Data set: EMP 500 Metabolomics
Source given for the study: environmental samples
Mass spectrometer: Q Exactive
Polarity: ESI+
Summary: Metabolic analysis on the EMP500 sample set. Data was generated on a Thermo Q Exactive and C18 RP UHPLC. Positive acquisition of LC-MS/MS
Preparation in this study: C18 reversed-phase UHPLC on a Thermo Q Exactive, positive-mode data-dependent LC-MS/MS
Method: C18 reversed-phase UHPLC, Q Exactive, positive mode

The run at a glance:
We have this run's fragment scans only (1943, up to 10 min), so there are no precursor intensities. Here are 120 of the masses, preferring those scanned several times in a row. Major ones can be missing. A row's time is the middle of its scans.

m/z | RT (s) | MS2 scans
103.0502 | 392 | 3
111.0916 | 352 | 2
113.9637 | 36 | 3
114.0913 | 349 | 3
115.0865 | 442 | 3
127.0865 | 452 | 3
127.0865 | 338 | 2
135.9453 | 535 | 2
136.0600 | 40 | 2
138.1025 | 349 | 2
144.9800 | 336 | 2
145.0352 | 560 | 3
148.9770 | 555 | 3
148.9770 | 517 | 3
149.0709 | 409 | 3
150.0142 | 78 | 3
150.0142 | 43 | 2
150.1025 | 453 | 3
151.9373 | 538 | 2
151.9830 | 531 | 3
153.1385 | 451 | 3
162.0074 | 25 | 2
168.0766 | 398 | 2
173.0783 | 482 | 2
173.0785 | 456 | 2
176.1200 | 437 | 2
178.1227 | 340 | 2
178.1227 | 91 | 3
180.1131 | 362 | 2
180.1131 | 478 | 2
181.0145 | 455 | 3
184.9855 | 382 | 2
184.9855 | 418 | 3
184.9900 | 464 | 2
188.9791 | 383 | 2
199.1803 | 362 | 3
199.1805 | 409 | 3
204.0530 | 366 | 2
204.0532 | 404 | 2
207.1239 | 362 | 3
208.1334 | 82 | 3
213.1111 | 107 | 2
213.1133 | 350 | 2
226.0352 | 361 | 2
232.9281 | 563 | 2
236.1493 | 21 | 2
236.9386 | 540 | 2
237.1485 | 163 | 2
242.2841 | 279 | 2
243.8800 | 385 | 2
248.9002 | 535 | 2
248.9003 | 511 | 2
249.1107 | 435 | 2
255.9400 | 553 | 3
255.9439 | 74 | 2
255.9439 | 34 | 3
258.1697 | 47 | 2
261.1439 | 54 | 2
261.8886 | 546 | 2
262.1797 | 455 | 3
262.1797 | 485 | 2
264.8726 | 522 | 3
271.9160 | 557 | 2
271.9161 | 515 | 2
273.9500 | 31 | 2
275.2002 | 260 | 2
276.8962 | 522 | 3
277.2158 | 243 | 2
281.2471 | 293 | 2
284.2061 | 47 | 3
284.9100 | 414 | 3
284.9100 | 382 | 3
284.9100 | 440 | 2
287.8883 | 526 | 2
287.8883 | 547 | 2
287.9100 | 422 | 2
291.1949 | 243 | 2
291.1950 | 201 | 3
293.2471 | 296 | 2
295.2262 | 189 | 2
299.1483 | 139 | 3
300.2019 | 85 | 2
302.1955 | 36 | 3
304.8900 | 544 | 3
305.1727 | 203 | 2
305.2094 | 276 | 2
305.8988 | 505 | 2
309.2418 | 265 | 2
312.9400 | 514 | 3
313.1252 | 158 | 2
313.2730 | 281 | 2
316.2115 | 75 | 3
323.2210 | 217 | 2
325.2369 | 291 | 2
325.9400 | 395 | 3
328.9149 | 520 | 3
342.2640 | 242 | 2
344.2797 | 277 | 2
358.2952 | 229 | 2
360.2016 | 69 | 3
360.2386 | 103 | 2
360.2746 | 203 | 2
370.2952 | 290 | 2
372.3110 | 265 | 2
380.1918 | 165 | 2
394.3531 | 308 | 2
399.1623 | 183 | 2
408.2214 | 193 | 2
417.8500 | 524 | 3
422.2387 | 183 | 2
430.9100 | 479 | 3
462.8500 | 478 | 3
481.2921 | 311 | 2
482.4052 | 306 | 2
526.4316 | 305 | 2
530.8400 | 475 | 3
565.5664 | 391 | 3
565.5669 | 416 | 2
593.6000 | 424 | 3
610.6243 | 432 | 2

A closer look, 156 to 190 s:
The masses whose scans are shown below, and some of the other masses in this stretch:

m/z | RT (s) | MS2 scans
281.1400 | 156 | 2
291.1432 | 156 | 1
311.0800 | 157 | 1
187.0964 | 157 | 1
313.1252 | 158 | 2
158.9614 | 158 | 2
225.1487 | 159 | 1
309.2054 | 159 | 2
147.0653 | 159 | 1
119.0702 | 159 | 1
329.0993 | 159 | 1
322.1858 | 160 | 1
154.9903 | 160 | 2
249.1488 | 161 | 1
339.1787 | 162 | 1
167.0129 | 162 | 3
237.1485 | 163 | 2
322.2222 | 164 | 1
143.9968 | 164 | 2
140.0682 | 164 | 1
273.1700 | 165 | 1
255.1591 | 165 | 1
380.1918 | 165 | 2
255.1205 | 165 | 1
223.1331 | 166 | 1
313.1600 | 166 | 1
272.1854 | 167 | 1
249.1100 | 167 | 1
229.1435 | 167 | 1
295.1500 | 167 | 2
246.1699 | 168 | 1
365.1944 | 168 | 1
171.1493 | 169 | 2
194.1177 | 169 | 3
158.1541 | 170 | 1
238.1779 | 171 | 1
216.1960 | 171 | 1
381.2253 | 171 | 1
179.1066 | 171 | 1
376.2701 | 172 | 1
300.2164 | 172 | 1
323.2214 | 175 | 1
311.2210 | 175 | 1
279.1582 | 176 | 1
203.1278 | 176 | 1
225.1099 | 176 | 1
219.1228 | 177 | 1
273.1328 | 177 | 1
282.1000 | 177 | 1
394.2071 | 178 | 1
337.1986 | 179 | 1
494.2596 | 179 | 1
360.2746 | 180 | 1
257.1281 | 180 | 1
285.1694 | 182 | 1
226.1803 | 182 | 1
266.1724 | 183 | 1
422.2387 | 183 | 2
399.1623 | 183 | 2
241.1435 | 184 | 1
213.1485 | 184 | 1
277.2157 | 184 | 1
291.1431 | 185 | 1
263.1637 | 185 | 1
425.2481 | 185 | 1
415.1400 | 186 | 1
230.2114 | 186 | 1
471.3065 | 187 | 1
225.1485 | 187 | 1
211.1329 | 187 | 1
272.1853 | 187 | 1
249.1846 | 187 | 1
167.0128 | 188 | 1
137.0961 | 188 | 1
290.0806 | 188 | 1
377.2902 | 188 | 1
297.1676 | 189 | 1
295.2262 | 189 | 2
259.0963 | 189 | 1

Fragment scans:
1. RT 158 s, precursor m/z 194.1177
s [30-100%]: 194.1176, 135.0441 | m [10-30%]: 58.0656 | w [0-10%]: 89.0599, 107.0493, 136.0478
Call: Ion C11H16NO2+, likely [M]+ of C11H16NO2; structure open.
Fragment ions: 194.1176 = C11H16NO2+ (precursor) | 135.0441 = C8H7O2+ loss of C3H9N | 107.0493 = C7H7O+ loss of C4H9NO | 58.0656 = C3H8N+
Candidates for C11H16NO2 [M]+, with the chance of each: (4-carboxyphenyl)methyl-trimethylazanium, C[N+](C)(C)Cc1ccc(C(=O)O)cc1 (0.57) | (3-carboxyphenyl)methyl-trimethylazanium, C[N+](C)(C)Cc1cccc(C(=O)O)c1 (0.06) | other (0.37)

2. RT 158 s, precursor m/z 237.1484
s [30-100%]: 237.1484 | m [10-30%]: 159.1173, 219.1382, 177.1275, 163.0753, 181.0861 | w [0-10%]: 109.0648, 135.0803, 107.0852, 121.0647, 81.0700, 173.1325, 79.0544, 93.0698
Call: Ion C14H21O3+, likely [M+H]+ of C14H20O3; structure open.
Fragment ions: 237.1484 = C14H21O3+ (precursor) | 219.1382 = C14H19O2+ loss of H2O | 181.0861 = C10H13O3+ loss of C4H8 | 177.1275 = C12H17O+ loss of C2H4O2 | 173.1325 = C13H17+ loss of CH2O2 + H2O | 163.0753 = C10H11O2+ loss of C4H10O | 159.1173 = C12H15+ loss of C2H6O3 | 135.0803 = C9H11O+ | 121.0647 = C8H9O+ | 109.0648 = C7H9O+ | 107.0852 = C8H11+ | 93.0698 = C7H9+ | 81.0700 = C6H9+ | 79.0544 = C6H7+

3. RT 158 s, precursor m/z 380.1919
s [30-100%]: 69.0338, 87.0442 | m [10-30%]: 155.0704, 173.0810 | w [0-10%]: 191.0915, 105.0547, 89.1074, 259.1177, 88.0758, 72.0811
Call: Likely CC(O)CC(=O)OC(C)CC(=O)OC(C)CC(=O)OC(C)CC(=O)O (C16H26O9, [M+NH4]+). Class: Carboxylic acids and derivatives.
Fragment ions: 259.1177 = C12H19O6+ | 191.0915 = C8H15O5+ | 173.0810 = C8H13O4+ | 155.0704 = C8H11O3+ | 105.0547 = C4H9O3+ | 87.0442 = C4H7O2+ | 69.0338 = C4H5O+
Candidates for C16H26O9 [M+NH4]+, with the chance of each: CC(O)CC(=O)OC(C)CC(=O)OC(C)CC(=O)OC(C)CC(=O)O (0.78) | other (0.22)

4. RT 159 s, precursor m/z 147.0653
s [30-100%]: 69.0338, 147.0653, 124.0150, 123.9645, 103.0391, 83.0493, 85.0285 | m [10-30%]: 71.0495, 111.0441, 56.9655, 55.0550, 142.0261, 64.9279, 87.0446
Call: Ion formula C6H11O4+; adduct and structure open.
Fragment ions: 147.0653 = C6H11O4+ (precursor) | 111.0441 = C6H7O2+ loss of 2 H2O | 103.0391 = C4H7O3+ loss of C2H4O | 87.0446 = C4H7O2+ loss of C2H4O2 | 85.0285 = C4H5O2+ loss of C2H6O2 | 83.0493 = C5H7O+ loss of CH2O2 + H2O | 71.0495 = C4H7O+ loss of C2H4O3 | 69.0338 = C4H5O+ loss of C2H6O3 | 55.0550 = C4H7+ loss of C2H4O4
Candidates, with the chance of each: Isosorbide, OC1COC2C(O)COC12 as [M+H]+ (0.21) | 1,5-anhydro-glucitol, OCC1OCC(O)C(O)C1O as [M+H-H2O]+ (0.08) | Arabino-2-deoxyhexose, OCC1OC(O)CC(O)C1O as [M+H-H2O]+ (0.07) | 2-[(1R)-1,2-dihydroxyethyl]oxolane-3,4-diol, OCC(O)C1OCC(O)C1O as [M+H-H2O]+ (0.05) | 5-[(1R)-1,2-dihydroxyethyl]oxolane-2,4-diol, OCC(O)C1OC(O)CC1O as [M+H-H2O]+ (0.03) | other (0.56)

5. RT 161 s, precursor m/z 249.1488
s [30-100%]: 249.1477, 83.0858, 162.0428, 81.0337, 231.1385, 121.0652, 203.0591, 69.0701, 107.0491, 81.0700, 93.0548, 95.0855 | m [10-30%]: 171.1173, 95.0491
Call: Ion C15H21O3+, likely [M+H]+ of C15H20O3; structure open.
Fragment ions: 249.1477 = C15H21O3+ (precursor) | 231.1385 = C15H19O2+ loss of H2O | 171.1173 = C13H15+ loss of C2H6O3 | 121.0652 = C8H9O+ | 107.0491 = C7H7O+ | 95.0855 = C7H11+ | 95.0491 = C6H7O+ | 93.0548 = C3H9O3+ | 83.0858 = C6H11+ | 81.0700 = C6H9+ | 81.0337 = C5H5O+ | 69.0701 = C5H9+
Candidates for C15H20O3 [M+H]+, with the chance of each: Atractylenolide III, C=C1CCCC2(C)CC3(O)OC(=O)C(C)=C3CC12 (0.17) | 11-(furan-2-yl)undec-10-ynoic acid, O=C(O)CCCCCCCCC#Cc1ccco1 (0.07) | other (0.76)

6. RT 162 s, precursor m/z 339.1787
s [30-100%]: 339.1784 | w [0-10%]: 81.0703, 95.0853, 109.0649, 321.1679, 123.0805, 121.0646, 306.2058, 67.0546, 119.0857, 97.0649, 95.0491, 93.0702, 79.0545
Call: Tentative composition C18H27O6+. Another ion of the same compound would help confirm this.
Fragment ions: 339.1784 = C18H27O6+ (precursor) | 123.0805 = C8H11O+ | 121.0646 = C8H9O+ | 119.0857 = C9H11+ | 109.0649 = C7H9O+ | 97.0649 = C6H9O+ | 95.0853 = C7H11+ | 95.0491 = C6H7O+ | 93.0702 = C7H9+ | 81.0703 = C6H9+ | 79.0545 = C6H7+ | 67.0546 = C5H7+

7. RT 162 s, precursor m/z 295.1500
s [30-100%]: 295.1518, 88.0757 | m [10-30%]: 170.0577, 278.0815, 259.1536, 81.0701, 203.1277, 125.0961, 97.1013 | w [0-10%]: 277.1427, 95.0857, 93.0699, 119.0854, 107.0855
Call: Tentative composition C14H24NaO5+. Another ion of the same compound would help confirm this.
Fragment ions: 295.1518 = C14H24NaO5+ (precursor) | 259.1536 = C13H23O5+ loss of CHNa | 203.1277 = C10H19O4+ loss of C4H5NaO | 170.0577 = C8H10O4+• | 125.0961 = C8H13O+ | 119.0854 = C9H11+ | 107.0855 = C8H11+ | 97.1013 = C7H13+ | 95.0857 = C7H11+ | 93.0699 = C7H9+ | 81.0701 = C6H9+

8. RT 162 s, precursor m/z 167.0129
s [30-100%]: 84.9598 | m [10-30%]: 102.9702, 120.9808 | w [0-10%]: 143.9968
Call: Likely inorganic or metal-containing ion.

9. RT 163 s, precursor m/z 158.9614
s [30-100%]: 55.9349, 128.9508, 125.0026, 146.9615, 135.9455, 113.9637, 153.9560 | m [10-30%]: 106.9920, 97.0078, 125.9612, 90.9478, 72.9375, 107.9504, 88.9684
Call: Likely salt cluster ion.

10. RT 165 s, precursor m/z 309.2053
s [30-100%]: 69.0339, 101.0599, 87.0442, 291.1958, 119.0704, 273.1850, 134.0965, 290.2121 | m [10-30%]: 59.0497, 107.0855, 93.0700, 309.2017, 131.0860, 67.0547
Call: Ion formula C18H29O4+; adduct and structure open.
Fragment ions: 291.1958 = C18H27O3+ loss of H2O | 273.1850 = C18H25O2+ loss of 2 H2O | 131.0860 = C10H11+ | 119.0704 = C5H11O3+ | 107.0855 = C8H11+ | 101.0599 = C5H9O2+ | 93.0700 = C7H9+ | 87.0442 = C4H7O2+ | 69.0339 = C4H5O+ | 67.0547 = C5H7+ | 59.0497 = C3H7O+

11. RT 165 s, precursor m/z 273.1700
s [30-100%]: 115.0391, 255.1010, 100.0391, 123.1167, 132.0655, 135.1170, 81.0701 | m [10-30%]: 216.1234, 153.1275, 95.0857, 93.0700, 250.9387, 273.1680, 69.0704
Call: Tentative composition C14H25O5+. A better scan would help confirm this.
Fragment ions: 273.1680 = C14H25O5+ (precursor) | 153.1275 = C10H17O+ | 135.1170 = C10H15+ | 123.1167 = C9H15+ | 115.0391 = C5H7O3+ | 95.0857 = C7H11+ | 93.0700 = C7H9+ | 81.0701 = C6H9+ | 69.0704 = C5H9+

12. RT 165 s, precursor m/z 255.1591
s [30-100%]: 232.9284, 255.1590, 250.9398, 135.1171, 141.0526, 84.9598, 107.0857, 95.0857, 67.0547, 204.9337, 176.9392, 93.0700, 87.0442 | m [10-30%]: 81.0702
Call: Ion C14H23O4+, likely [M+H]+ of C14H22O4; structure open. A better scan would help confirm this.
Fragment ions: 255.1590 = C14H23O4+ (precursor) | 135.1171 = C10H15+ | 107.0857 = C8H11+ | 95.0857 = C7H11+ | 93.0700 = C7H9+ | 87.0442 = C4H7O2+ | 81.0702 = C6H9+ | 67.0547 = C5H7+

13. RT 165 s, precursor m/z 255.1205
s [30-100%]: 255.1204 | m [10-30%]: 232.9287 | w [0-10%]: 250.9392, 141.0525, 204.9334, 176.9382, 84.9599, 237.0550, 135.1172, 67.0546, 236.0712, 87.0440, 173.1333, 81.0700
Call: Tentative composition C11H20NaO5+. Another ion of the same compound would help confirm this.

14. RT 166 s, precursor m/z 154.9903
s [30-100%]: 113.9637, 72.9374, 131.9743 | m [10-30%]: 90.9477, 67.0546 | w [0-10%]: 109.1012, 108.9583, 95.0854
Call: Likely inorganic or metal-containing ion.

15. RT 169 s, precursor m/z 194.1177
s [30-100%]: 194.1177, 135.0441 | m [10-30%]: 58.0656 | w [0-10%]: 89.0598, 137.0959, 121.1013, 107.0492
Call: Ion C11H16NO2+, likely [M]+ of C11H16NO2; structure open.
Fragment ions: 194.1177 = C11H16NO2+ (precursor) | 137.0959 = C9H13O+ loss of C2H3NO | 135.0441 = C8H7O2+ loss of C3H9N | 121.1013 = C9H13+ loss of C2H3NO2 | 107.0492 = C7H7O+ loss of C4H9NO | 58.0656 = C3H8N+
Candidates for C11H16NO2 [M]+, with the chance of each: (4-carboxyphenyl)methyl-trimethylazanium, C[N+](C)(C)Cc1ccc(C(=O)O)cc1 (0.57) | (3-carboxyphenyl)methyl-trimethylazanium, C[N+](C)(C)Cc1cccc(C(=O)O)c1 (0.06) | other (0.37)

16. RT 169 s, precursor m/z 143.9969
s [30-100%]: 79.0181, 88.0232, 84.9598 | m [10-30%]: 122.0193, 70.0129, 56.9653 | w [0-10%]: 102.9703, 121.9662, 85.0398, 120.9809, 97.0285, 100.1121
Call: Fragments with one fitting formula: 79.0181 C5H3O+.

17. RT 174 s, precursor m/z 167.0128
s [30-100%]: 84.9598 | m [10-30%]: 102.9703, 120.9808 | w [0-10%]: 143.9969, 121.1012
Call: Likely inorganic or metal-containing ion.

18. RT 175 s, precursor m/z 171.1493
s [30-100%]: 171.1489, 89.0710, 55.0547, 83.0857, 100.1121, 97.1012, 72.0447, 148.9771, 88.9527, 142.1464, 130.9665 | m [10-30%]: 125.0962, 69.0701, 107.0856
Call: Ion C9H19N2O+, likely [M+H]+ of C9H18N2O; structure open.
Fragment ions: 171.1489 = C9H19N2O+ (precursor) | 125.0962 = C8H13O+ loss of CH6N2 | 107.0856 = C8H11+ | 100.1121 = C6H14N+ loss of C3H5NO | 97.1012 = C7H13+ loss of C2H6N2O | 89.0710 = C3H9N2O+ loss of C6H10 | 83.0857 = C6H11+ loss of C3H8N2O | 72.0447 = C3H6NO+ loss of C6H13N | 69.0701 = C5H9+ | 55.0547 = C4H7+

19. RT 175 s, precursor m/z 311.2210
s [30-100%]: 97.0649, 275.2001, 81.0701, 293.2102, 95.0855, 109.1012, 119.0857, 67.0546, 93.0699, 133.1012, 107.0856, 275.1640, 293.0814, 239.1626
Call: Ion formula C18H31O4+; adduct and structure open. Class: Fatty Acyls.
Fragment ions: 293.2102 = C18H29O3+ loss of H2O | 275.2001 = C18H27O2+ loss of 2 H2O | 133.1012 = C10H13+ | 119.0857 = C9H11+ | 109.1012 = C8H13+ | 107.0856 = C8H11+ | 97.0649 = C6H9O+ | 95.0855 = C7H11+ | 93.0699 = C7H9+ | 81.0701 = C6H9+ | 67.0546 = C5H7+

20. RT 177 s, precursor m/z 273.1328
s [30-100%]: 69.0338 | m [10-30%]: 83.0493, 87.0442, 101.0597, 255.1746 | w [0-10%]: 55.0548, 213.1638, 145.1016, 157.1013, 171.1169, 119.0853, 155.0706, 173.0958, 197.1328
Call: Ion formula C13H21O6+; adduct and structure open.
Fragment ions: 173.0958 = C12H13O+ | 157.1013 = C12H13+ | 155.0706 = C8H11O3+ | 145.1016 = C11H13+ | 119.0853 = C9H11+ | 101.0597 = C5H9O2+ | 87.0442 = C4H7O2+ | 83.0493 = C5H7O+ | 69.0338 = C4H5O+ | 55.0548 = C4H7+
Candidates for C13H20O6 [M+H]+, with the chance of each: CC1CCC(=O)OC(C)CC(=O)OC(C)CC(=O)O1 (in silico) (0.15) | CC1CC(=O)OC(CCCC2OC(=O)CC(C)O2)O1 (0.11) | CCC1CC(=O)OC(C)CC(=O)OC(C)CC(=O)O1 (0.05) | C=C(C)C(=O)OCC(CO)(CO)COC(=O)C(=C)C (0.04) | other (0.65)

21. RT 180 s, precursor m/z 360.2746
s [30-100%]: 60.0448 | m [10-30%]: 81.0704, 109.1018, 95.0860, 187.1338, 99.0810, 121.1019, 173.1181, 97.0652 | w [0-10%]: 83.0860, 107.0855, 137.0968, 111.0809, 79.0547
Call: Ion C19H38NO5+, likely [M+H]+ of C19H37NO5; structure open.
Fragment ions: 187.1338 = C10H19O3+ | 173.1181 = C9H17O3+ | 137.0968 = C9H13O+ | 121.1019 = C9H13+ | 111.0809 = C7H11O+ | 109.1018 = C8H13+ | 107.0855 = C8H11+ | 99.0810 = C6H11O+ | 97.0652 = C6H9O+ | 95.0860 = C7H11+ | 83.0860 = C6H11+ | 81.0704 = C6H9+ | 79.0547 = C6H7+ | 60.0448 = C2H6NO+

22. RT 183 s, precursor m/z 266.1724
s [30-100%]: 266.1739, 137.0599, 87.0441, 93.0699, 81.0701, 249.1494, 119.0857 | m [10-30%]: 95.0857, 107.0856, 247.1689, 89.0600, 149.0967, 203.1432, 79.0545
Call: Ion formula C13H25NNaO3+; adduct and structure open. Another ion of the same compound would help confirm this.
Fragment ions: 266.1739 = C13H25NNaO3+ (precursor) | 149.0967 = C10H13O+ | 137.0599 = C8H9O2+ | 119.0857 = C9H11+ | 107.0856 = C8H11+ | 95.0857 = C7H11+ | 93.0699 = C7H9+ | 87.0441 = C4H7O2+ | 81.0701 = C6H9+ | 79.0545 = C6H7+

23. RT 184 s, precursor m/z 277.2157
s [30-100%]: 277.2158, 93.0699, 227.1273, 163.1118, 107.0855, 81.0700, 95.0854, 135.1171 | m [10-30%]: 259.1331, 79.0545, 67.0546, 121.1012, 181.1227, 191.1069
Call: Ion formula C18H29O2+; adduct and structure open.
Fragment ions: 277.2158 = C18H29O2+ (precursor) | 191.1069 = C12H15O2+ loss of C6H14 | 181.1227 = C11H17O2+ loss of C7H12 | 163.1118 = C11H15O+ | 135.1171 = C10H15+ | 121.1012 = C9H13+ | 107.0855 = C8H11+ | 95.0854 = C7H11+ | 93.0699 = C7H9+ | 81.0700 = C6H9+ | 79.0545 = C6H7+ | 67.0546 = C5H7+

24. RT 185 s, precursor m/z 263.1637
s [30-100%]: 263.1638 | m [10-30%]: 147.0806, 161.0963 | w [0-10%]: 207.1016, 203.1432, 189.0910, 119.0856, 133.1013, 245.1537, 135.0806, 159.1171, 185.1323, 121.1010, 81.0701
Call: Ion formula C16H23O3+; adduct and structure open.
Fragment ions: 263.1638 = C16H23O3+ (precursor) | 245.1537 = C16H21O2+ loss of H2O | 207.1016 = C12H15O3+ loss of C4H8 | 203.1432 = C14H19O+ loss of C2H4O2 | 189.0910 = C12H13O2+ loss of C4H10O | 185.1323 = C14H17+ loss of C2H6O3 | 161.0963 = C11H13O+ | 159.1171 = C12H15+ | 147.0806 = C10H11O+ | 135.0806 = C9H11O+ | 133.1013 = C10H13+ | 121.1010 = C9H13+ | 119.0856 = C9H11+ | 81.0701 = C6H9+

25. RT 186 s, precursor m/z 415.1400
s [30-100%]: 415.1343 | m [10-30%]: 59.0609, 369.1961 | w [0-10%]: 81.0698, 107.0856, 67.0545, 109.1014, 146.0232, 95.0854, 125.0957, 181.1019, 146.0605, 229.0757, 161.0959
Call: Fragments with one fitting formula: 109.1014 C8H13+, 107.0856 C8H11+, 95.0854 C7H11+, 81.0698 C6H9+, 67.0545 C5H7+, 59.0609 C2H7N2+.

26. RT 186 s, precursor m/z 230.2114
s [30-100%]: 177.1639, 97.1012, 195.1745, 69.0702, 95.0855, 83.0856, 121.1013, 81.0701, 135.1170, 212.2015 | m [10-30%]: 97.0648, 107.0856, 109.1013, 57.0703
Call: Ion formula C13H28NO2+; adduct and structure open. Class: Fatty Acyls.
Fragment ions: 212.2015 = C13H26NO+ loss of H2O | 195.1745 = C13H23O+ loss of H2O + NH3 | 177.1639 = C13H21+ loss of 2 H2O + NH3 | 135.1170 = C10H15+ | 121.1013 = C9H13+ | 109.1013 = C8H13+ | 107.0856 = C8H11+ | 97.1012 = C7H13+ | 97.0648 = C6H9O+ | 95.0855 = C7H11+ | 83.0856 = C6H11+ | 81.0701 = C6H9+ | 69.0702 = C5H9+ | 57.0703 = C4H9+

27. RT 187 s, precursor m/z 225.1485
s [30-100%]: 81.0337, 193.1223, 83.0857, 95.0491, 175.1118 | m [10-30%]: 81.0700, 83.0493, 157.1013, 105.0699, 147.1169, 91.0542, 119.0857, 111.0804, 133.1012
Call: Ion formula C13H21O3+; adduct and structure open.
Fragment ions: 193.1223 = C12H17O2+ loss of CH4O | 175.1118 = C12H15O+ | 157.1013 = C12H13+ | 147.1169 = C11H15+ loss of C2H6O3 | 133.1012 = C10H13+ loss of C3H8O3 | 119.0857 = C9H11+ | 111.0804 = C7H11O+ | 105.0699 = C8H9+ | 95.0491 = C6H7O+ | 91.0542 = C7H7+ | 83.0857 = C6H11+ | 83.0493 = C5H7O+ | 81.0700 = C6H9+ | 81.0337 = C5H5O+

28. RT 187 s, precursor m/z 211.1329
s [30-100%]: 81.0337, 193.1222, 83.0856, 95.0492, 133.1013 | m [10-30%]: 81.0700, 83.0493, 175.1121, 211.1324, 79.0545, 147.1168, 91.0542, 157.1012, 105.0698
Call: Ion formula C12H19O3+; adduct and structure open.
Fragment ions: 211.1324 = C12H19O3+ (precursor) | 193.1222 = C12H17O2+ loss of H2O | 175.1121 = C12H15O+ loss of 2 H2O | 157.1012 = C12H13+ loss of 3 H2O | 147.1168 = C11H15+ loss of CH2O2 + H2O | 133.1013 = C10H13+ loss of C2H6O3 | 105.0698 = C8H9+ | 95.0492 = C6H7O+ | 91.0542 = C7H7+ | 83.0856 = C6H11+ | 83.0493 = C5H7O+ | 81.0700 = C6H9+ | 81.0337 = C5H5O+ | 79.0545 = C6H7+
Candidates for C12H18O3 [M+H]+, with the chance of each: 2-furan-octanoic acid, O=C(O)CCCCCCCc1ccco1 (0.29) | other (0.71)

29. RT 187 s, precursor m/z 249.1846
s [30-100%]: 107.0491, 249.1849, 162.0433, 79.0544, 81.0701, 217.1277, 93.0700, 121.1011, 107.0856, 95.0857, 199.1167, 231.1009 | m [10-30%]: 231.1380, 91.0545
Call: Ion formula C16H25O2+; adduct and structure open.
Fragment ions: 249.1849 = C16H25O2+ (precursor) | 121.1011 = C9H13+ | 107.0856 = C8H11+ | 107.0491 = C7H7O+ | 95.0857 = C7H11+ | 93.0700 = C7H9+ | 91.0545 = C7H7+ | 81.0701 = C6H9+ | 79.0544 = C6H7+

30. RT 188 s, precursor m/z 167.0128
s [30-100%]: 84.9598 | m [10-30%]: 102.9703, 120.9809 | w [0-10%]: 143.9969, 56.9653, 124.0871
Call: Likely inorganic or metal-containing ion.

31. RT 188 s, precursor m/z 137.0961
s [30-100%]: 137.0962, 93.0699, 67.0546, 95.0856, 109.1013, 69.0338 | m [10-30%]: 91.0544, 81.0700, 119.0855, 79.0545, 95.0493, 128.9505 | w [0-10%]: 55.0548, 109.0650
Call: Ion formula C9H13O+; adduct and structure open.
Fragment ions: 137.0962 = C9H13O+ (precursor) | 119.0855 = C9H11+ loss of H2O | 109.1013 = C8H13+ loss of CO | 109.0650 = C7H9O+ loss of C2H4 | 95.0856 = C7H11+ loss of C2H2O | 95.0493 = C6H7O+ loss of C3H6 | 93.0699 = C7H9+ loss of C2H4O | 91.0544 = C7H7+ loss of C2H6O | 81.0700 = C6H9+ loss of C3H4O | 79.0545 = C6H7+ loss of C3H6O | 69.0338 = C4H5O+ loss of C5H8 | 67.0546 = C5H7+ loss of C4H6O | 55.0548 = C4H7+ loss of C5H6O

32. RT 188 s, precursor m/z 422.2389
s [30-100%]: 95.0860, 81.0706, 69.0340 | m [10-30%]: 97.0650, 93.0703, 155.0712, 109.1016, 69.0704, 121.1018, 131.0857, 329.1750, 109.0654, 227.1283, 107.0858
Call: Ion C19H36NO9+, likely [M+NH4]+ of C19H32O9; structure open. A better scan would help confirm this.
Fragment ions: 227.1283 = C12H19O4+ | 155.0712 = C8H11O3+ | 131.0857 = C10H11+ | 121.1018 = C9H13+ | 109.1016 = C8H13+ | 109.0654 = C7H9O+ | 107.0858 = C8H11+ | 97.0650 = C6H9O+ | 95.0860 = C7H11+ | 93.0703 = C7H9+ | 81.0706 = C6H9+ | 69.0704 = C5H9+ | 69.0340 = C4H5O+

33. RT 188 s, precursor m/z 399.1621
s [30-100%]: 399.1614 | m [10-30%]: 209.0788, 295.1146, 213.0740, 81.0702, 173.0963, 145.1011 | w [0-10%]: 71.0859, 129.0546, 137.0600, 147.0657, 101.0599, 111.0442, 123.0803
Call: Tentative composition C17H28NaO9+.
Fragment ions: 399.1614 = C17H28NaO9+ (precursor) | 295.1146 = C13H20NaO6+ | 213.0740 = C8H14NaO5+ | 209.0788 = C9H14NaO4+ | 173.0963 = C12H13O+ | 147.0657 = C6H11O4+ | 145.1011 = C11H13+ | 137.0600 = C8H9O2+ | 129.0546 = C6H9O3+ | 123.0803 = C8H11O+ | 111.0442 = C6H7O2+ | 101.0599 = C5H9O2+ | 81.0702 = C6H9+ | 71.0859 = C5H11+

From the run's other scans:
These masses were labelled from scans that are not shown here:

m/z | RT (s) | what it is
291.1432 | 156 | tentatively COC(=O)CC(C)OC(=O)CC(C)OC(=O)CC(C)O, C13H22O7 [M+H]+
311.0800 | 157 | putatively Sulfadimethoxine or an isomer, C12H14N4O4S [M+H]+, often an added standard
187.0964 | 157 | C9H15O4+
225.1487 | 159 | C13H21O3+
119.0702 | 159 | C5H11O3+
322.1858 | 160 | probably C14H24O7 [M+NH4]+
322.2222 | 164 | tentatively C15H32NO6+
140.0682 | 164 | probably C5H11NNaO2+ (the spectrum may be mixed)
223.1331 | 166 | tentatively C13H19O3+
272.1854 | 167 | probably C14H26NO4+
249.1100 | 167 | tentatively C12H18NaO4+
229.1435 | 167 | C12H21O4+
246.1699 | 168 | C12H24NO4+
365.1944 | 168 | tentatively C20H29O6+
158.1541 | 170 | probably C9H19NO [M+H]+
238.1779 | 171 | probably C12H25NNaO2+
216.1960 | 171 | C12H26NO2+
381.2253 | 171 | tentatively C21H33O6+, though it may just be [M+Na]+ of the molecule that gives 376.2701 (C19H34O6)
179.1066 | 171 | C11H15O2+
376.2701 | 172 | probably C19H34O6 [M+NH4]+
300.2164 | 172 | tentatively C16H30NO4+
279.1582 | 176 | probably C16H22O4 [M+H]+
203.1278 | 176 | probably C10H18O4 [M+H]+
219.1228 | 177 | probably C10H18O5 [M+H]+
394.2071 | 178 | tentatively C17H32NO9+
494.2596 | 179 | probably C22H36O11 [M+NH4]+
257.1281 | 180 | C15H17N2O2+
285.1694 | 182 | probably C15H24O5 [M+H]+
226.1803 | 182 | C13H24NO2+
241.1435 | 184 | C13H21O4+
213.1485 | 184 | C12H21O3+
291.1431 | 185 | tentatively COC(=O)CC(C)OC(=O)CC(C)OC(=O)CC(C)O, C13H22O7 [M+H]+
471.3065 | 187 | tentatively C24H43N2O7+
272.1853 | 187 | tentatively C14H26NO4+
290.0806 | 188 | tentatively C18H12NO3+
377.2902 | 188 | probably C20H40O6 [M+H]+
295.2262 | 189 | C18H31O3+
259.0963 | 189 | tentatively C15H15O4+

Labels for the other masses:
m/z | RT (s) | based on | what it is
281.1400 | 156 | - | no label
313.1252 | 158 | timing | probably [M+Na]+ of the molecule that gives 291.1432 (tentatively COC(=O)CC(C)OC(=O)CC(C)OC(=O)CC(C)O)
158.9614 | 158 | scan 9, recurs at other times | probably a salt cluster ion (perhaps background, or a peak's tail)
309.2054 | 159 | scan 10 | C18H29O4+
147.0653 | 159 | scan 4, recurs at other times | C6H11O4+ (perhaps background, or a peak's tail)
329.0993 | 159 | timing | probably [M+K]+ of the molecule that gives 291.1432 (tentatively COC(=O)CC(C)OC(=O)CC(C)OC(=O)CC(C)O)
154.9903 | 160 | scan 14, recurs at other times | probably an inorganic or metal-containing ion (perhaps background, or a peak's tail)
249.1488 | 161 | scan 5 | probably C15H20O3 [M+H]+
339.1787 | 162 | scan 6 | tentatively C18H27O6+
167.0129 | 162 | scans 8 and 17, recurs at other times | probably an inorganic or metal-containing ion (perhaps background, or a peak's tail)
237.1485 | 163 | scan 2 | probably C14H20O3 [M+H]+
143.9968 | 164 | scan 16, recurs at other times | no label (perhaps background, or a peak's tail)
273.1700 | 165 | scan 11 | tentatively C14H25O5+
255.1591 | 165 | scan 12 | probably C14H22O4 [M+H]+
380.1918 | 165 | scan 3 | likely CC(O)CC(=O)OC(C)CC(=O)OC(C)CC(=O)OC(C)CC(=O)O, C16H26O9 [M+NH4]+
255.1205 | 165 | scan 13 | tentatively C11H20NaO5+
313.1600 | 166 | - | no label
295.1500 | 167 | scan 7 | tentatively C14H24NaO5+
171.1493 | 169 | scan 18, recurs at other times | probably C9H18N2O [M+H]+ (perhaps background, or a peak's tail)
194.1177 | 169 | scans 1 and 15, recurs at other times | probably C11H16NO2 [M]+ (perhaps background, or a peak's tail)
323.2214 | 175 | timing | probably [M+H-2H2O]+ of the molecule that gives 376.2701 (C19H34O6)
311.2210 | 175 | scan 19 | C18H31O4+
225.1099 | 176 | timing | probably [M+Na]+ of the molecule that gives 203.1278 (C10H18O4)
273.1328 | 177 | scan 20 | C13H21O6+
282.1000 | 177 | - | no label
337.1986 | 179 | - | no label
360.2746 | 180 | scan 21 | probably C19H37NO5 [M+H]+
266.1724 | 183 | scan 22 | probably C13H25NNaO3+
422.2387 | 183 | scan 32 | probably C19H32O9 [M+NH4]+
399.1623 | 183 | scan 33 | tentatively C17H28NaO9+
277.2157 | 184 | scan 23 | C18H29O2+
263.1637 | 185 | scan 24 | C16H23O3+
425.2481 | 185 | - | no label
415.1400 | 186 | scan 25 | no label
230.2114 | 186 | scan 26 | C13H28NO2+
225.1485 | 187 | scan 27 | C13H21O3+
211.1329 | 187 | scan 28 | C12H19O3+
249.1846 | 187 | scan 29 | C16H25O2+
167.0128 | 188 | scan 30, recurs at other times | probably an inorganic or metal-containing ion (perhaps background, or a peak's tail)
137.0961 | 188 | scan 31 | C9H13O+
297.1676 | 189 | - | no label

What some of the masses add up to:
- At 156 s, 3 masses probably come from one molecule, tentatively COC(=O)CC(C)OC(=O)CC(C)OC(=O)CC(C)O (C13H22O7): 291.1432 [M+H]+, 313.1252 [M+Na]+ and 329.0993 [M+K]+.
- At 172 s, 2 masses probably come from one molecule, C19H34O6: 376.2701 [M+NH4]+ and 323.2214 [M+H-2H2O]+.
- At 176 s, 2 masses probably come from one molecule, C10H18O4: 203.1278 [M+H]+ and 225.1099 [M+Na]+.